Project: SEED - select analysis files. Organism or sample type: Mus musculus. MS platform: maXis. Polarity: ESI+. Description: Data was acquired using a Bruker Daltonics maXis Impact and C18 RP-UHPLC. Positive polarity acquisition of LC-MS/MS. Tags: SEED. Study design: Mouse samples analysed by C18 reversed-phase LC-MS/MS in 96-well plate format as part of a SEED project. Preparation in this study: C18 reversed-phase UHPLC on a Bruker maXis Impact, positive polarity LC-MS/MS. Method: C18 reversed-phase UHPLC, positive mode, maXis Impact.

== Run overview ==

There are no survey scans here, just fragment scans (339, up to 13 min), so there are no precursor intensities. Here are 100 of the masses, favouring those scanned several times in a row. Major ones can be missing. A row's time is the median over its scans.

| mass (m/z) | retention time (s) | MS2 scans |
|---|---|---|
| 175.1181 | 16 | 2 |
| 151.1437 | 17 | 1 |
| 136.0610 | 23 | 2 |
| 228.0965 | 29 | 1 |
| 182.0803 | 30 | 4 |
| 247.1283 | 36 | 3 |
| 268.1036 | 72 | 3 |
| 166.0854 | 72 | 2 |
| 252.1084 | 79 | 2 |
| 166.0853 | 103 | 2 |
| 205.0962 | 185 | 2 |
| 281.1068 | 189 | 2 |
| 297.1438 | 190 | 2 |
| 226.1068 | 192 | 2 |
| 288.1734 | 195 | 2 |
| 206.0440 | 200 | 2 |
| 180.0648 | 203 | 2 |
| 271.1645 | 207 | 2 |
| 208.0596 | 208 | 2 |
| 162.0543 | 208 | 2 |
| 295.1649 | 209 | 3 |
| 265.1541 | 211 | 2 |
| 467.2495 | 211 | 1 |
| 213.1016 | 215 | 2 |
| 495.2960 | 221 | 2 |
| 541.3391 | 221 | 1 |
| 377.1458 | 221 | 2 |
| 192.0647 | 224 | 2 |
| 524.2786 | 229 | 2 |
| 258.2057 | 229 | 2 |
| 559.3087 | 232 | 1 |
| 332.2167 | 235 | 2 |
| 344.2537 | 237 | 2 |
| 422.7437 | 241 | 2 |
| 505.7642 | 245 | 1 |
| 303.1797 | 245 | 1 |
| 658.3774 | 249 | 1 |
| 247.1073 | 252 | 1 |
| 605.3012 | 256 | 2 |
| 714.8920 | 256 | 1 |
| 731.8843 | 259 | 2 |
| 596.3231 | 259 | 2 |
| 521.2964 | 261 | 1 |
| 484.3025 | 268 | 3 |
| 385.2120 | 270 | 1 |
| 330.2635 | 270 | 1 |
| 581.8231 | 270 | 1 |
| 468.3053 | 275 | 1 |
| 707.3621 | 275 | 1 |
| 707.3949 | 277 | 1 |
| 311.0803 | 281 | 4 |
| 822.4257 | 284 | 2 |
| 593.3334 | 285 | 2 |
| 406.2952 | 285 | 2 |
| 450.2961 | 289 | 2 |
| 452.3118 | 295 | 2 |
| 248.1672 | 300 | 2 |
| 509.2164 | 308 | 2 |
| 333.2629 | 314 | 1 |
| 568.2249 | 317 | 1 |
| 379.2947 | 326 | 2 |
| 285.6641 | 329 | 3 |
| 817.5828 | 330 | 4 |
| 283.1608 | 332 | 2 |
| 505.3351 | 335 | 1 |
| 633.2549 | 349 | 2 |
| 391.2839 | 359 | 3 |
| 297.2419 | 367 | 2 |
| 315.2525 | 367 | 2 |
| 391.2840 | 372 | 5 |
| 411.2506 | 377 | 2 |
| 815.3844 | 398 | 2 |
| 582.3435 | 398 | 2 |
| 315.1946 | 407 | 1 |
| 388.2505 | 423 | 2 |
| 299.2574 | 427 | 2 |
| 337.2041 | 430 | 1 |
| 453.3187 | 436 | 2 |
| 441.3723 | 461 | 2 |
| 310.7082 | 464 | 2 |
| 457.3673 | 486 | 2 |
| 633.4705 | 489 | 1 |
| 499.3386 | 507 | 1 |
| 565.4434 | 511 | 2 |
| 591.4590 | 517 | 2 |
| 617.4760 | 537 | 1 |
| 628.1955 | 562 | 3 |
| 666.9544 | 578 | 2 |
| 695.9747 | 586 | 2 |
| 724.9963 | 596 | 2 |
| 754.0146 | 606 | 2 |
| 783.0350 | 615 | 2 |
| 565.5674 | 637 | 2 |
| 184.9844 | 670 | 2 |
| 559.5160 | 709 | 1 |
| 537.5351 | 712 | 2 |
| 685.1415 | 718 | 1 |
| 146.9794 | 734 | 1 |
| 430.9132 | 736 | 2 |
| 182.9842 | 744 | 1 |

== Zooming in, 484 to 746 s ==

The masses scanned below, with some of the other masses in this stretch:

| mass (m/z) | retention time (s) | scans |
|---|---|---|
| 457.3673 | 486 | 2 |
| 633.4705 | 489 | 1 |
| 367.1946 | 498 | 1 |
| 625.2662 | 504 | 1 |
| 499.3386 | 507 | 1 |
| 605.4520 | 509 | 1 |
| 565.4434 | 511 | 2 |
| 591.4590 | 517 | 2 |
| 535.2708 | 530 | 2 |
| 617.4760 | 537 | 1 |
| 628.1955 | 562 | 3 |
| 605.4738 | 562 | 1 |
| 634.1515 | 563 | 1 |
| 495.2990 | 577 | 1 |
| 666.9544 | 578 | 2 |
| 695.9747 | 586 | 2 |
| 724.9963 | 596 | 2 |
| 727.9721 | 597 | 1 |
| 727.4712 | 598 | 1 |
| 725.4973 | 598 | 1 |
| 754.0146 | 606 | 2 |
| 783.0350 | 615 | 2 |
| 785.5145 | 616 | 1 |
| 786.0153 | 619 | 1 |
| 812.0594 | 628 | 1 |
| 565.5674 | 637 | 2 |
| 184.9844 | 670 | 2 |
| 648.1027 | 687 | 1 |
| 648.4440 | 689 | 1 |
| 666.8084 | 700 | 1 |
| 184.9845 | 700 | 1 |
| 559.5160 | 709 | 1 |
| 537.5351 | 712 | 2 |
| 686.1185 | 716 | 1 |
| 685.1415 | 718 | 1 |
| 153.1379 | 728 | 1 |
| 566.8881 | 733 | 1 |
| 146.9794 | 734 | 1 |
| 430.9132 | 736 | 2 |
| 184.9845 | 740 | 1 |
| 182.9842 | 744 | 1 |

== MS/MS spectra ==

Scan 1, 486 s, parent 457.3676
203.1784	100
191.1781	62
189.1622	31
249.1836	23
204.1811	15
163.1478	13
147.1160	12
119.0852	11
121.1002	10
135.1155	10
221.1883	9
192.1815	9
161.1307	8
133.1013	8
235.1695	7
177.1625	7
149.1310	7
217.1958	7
Tentatively Oleanolic acid, CC1(C)CCC2(C(=O)O)CCC3(C)C(=CCC4C5(C)CCC(O)C(C)(C)C5CCC43C)C2C1 or a related isomer (C30H48O3, [M+H]+). Confidence 0.69. Likely class: Prenol lipids.
Fragment ions:
- m/z 119.0852 C9H11+
- m/z 121.1002 C9H13+
- m/z 133.1013 C10H13+
- m/z 135.1155 C10H15+
- m/z 147.1160 C11H15+
- m/z 149.1310 C11H17+
- m/z 161.1307 C12H17+
- m/z 163.1478 C12H19+
- m/z 177.1625 C13H21+
- m/z 189.1622 C14H21+
- m/z 191.1781 C14H23+
- m/z 203.1784 C15H23+
- m/z 217.1958 C16H25+
- m/z 221.1883 C15H25O+
- m/z 235.1695 C15H23O2+
- m/z 249.1836 C16H25O2+
Possible structures for C30H48O3 [M+H]+ (probability):
- Oleanolic acid, CC1(C)CCC2(C(=O)O)CCC3(C)C(=CCC4C5(C)CCC(O)C(C)(C)C5CCC43C)C2C1, p=0.21
- Ursolic acid, CC1CCC2(C(=O)O)CCC3(C)C(=CCC4C5(C)CCC(O)C(C)(C)C5CCC43C)C2C1C, p=0.12
- Katonic acid, CC1(C(=O)O)CCC2(C)CCC3(C)C(=CCC4C5(C)CCC(O)C(C)(C)C5CCC43C)C2C1, p=0.07
- Ursolic acid (Malol), CC1CC(C(=O)O)C2CCC3(C)C(=CCC4C5(C)CCC(O)C(C)(C)C5CCC43C)C2C1C, p=0.05
- Oleanolic Acid (Caryophyllin), CC1(C)CC(C(=O)O)C2CCC3(C)C(=CCC4C5(C)CCC(O)C(C)(C)C5CCC43C)C2C1, p=0.05
- other, p=0.50

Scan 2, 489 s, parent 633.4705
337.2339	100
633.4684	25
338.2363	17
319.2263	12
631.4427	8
Ion C36H66NaO7+, likely [M+Na]+ of C36H66O7; structure open. Confidence 0.71.
Fragment ions:
- m/z 319.2263 C20H31O3+
- m/z 633.4684 C36H66NaO7+ precursor
Possible structures for C36H66O7 [M+Na]+ (probability):
- CCCCCC=CCC(O)C(O)CCCCCCCC(=O)OC(CCCCCCCC(=O)O)C(O)CC=CCCCCC (in silico), p=0.06
- CCCCCC=CCC(O)C(O)CCCCCCCC(=O)OC(CC=CCCCCC)C(O)CCCCCCCC(=O)O (in silico), p=0.03
- CCCCCCC(O)CC=CCCCCCCC(O)C(=O)OC(CCCCCCC=CCC(O)CCCCCC)C(=O)O (in silico), p=0.03
- other, p=0.88

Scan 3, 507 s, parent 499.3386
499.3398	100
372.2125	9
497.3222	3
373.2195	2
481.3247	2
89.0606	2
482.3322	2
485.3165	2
Neutral losses: H2O to 481.3247. Formula candidates: C26H47N2O7+ 0.27.

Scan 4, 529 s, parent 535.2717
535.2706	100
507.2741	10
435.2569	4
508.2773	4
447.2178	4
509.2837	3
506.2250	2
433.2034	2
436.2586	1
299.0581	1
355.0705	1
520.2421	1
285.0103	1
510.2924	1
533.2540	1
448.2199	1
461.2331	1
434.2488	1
Reads as siloxane background ion. A better scan would help confirm this. Confidence 0.81.

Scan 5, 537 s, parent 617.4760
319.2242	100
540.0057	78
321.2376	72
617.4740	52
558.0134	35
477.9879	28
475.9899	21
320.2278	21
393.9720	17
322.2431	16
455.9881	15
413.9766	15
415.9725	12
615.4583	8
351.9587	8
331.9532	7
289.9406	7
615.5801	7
Tentative composition C36H66NaO6+. A better scan would help confirm this. Much of the strong signal is not assigned to this ion.

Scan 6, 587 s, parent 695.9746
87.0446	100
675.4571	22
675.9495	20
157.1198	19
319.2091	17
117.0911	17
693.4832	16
By mass alone: 117.0911 C6H13O2+, 87.0446 C4H7O2+.

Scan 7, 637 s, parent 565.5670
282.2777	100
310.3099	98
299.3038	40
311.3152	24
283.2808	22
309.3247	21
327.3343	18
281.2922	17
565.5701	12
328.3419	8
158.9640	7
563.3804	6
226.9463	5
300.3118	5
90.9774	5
[M+H]+ of C36H72N2O2; probably N-[2-(hexadecanoylamino)ethyl]octadecanamide, CCCCCCCCCCCCCCCCCC(=O)NCCNC(=O)CCCCCCCCCCCCCCC or a near isomer. Confidence 0.73. Likely class: Fatty Acyls.
Fragment ions:
- m/z 281.2922 C18H37N2+
- m/z 282.2777 C18H36NO+
- m/z 299.3038 C18H39N2O+
- m/z 309.3247 C20H41N2+
- m/z 310.3099 C20H40NO+
- m/z 327.3343 C20H43N2O+
- m/z 565.5701 C36H73N2O2+ precursor

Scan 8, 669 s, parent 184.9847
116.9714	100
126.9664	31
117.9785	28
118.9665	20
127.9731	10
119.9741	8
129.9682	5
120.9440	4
Reads as inorganic or metal-containing ion. Confidence 0.80.

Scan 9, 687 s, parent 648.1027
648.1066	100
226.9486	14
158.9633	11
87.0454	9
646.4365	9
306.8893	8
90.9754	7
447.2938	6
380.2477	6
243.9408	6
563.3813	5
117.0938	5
Reads as inorganic or metal-containing ion. A better scan would help confirm this. Confidence 0.78.

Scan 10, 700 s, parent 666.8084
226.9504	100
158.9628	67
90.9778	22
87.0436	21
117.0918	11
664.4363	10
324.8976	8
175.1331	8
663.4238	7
Reads as inorganic or metal-containing ion. Confidence 0.80.

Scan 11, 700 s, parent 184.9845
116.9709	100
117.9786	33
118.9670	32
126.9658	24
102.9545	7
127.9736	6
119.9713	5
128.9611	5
Reads as inorganic or metal-containing ion. Confidence 0.80.

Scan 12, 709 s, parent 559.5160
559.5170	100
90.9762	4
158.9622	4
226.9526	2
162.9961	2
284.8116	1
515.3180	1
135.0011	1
Ion formula C34H68N2NaO2+; adduct and structure open. This ion alone may not settle the call.

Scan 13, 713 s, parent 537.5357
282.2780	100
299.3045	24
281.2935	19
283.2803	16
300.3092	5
Tentatively N-[2-(hexadecanoylamino)ethyl]hexadecanamide, CCCCCCCCCCCCCCCC(=O)NCCNC(=O)CCCCCCCCCCCCCCC or a related isomer (C34H68N2O2, [M+H]+). Confidence 0.68. Likely class: Fatty Acyls.
Fragment ions:
- m/z 281.2935 C18H37N2+
- m/z 282.2780 C18H36NO+
- m/z 299.3045 C18H39N2O+

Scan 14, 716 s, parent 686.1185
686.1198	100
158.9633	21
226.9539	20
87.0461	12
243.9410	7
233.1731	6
Reads as inorganic or metal-containing ion. Confidence 0.80.

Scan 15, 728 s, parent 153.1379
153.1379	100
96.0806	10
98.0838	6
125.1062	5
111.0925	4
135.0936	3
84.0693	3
Ion formula C9H17N2+; adduct and structure open. Confidence 1.00. Likely class: Azepanes.
Fragment ions:
- m/z 96.0806 C6H10N+ (C3H7N lost)
- m/z 125.1062 C7H13N2+ (C2H4 lost)
- m/z 153.1379 C9H17N2+ precursor

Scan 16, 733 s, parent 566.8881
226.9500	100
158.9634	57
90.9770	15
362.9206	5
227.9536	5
Reads as salt cluster ion. Confidence 0.80.

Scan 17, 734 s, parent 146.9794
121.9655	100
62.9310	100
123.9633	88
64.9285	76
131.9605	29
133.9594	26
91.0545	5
Reads as inorganic or metal-containing ion. Confidence 0.80.

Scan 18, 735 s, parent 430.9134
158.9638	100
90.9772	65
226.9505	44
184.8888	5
Reads as salt cluster ion. Confidence 0.84.

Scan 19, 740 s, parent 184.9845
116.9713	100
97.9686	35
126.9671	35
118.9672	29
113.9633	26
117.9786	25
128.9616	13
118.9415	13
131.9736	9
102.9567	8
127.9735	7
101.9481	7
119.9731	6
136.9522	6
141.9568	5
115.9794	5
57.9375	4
Reads as inorganic or metal-containing ion. Confidence 0.80.

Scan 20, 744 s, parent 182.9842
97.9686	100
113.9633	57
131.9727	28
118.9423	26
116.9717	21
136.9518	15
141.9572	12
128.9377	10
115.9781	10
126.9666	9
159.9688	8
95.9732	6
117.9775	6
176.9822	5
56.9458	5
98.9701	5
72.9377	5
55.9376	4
Reads as inorganic or metal-containing ion. Confidence 0.80.

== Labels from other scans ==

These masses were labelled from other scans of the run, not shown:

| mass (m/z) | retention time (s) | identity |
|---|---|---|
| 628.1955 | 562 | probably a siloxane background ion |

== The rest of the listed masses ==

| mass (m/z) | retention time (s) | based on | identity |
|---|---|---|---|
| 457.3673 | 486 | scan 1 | tentatively Oleanolic acid or an isomer, C30H48O3 [M+H]+ |
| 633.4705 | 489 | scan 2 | probably C36H66O7 [M+Na]+ |
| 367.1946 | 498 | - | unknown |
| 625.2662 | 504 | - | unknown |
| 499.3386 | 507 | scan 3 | unknown |
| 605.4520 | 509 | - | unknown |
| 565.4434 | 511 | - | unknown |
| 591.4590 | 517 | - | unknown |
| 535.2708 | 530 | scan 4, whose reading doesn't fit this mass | unknown |
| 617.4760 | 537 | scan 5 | tentatively C36H66NaO6+ (the spectrum may be mixed) |
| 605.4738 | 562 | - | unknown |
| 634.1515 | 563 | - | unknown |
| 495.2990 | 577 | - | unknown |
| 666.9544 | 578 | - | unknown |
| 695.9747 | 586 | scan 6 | unknown |
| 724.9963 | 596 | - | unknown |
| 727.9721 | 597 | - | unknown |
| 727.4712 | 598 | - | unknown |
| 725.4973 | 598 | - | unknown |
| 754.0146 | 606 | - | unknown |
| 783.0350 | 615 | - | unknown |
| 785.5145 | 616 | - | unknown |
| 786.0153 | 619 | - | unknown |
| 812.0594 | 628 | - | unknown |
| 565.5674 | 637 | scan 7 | likely N-[2-(hexadecanoylamino)ethyl]octadecanamide or an isomer, C36H72N2O2 [M+H]+, usually a lab contaminant |
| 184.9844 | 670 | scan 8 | probably an inorganic or metal-containing ion |
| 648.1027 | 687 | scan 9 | probably an inorganic or metal-containing ion |
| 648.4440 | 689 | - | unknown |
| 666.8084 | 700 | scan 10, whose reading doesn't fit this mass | unknown |
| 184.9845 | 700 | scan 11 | probably an inorganic or metal-containing ion |
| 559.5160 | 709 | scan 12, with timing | probably [M+Na]+ of the molecule that gives 537.5351 (tentatively N-[2-(hexadecanoylamino)ethyl]hexadecanamide or an isomer), usually a lab contaminant |
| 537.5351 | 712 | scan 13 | tentatively N-[2-(hexadecanoylamino)ethyl]hexadecanamide or an isomer, C34H68N2O2 [M+H]+, usually a lab contaminant |
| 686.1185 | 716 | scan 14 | probably an inorganic or metal-containing ion |
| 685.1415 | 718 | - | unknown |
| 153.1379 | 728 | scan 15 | C9H17N2+ |
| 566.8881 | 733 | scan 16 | probably a salt cluster ion |
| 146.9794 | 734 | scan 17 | probably an inorganic or metal-containing ion |
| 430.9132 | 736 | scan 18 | probably a salt cluster ion |
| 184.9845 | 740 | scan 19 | probably an inorganic or metal-containing ion |
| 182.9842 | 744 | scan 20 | probably an inorganic or metal-containing ion |

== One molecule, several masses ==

- At 712 s, 2 masses probably come from one molecule, tentatively N-[2-(hexadecanoylamino)ethyl]hexadecanamide or an isomer (C34H68N2O2), usually a lab contaminant: 537.5351 [M+H]+ and 559.5160 [M+Na]+.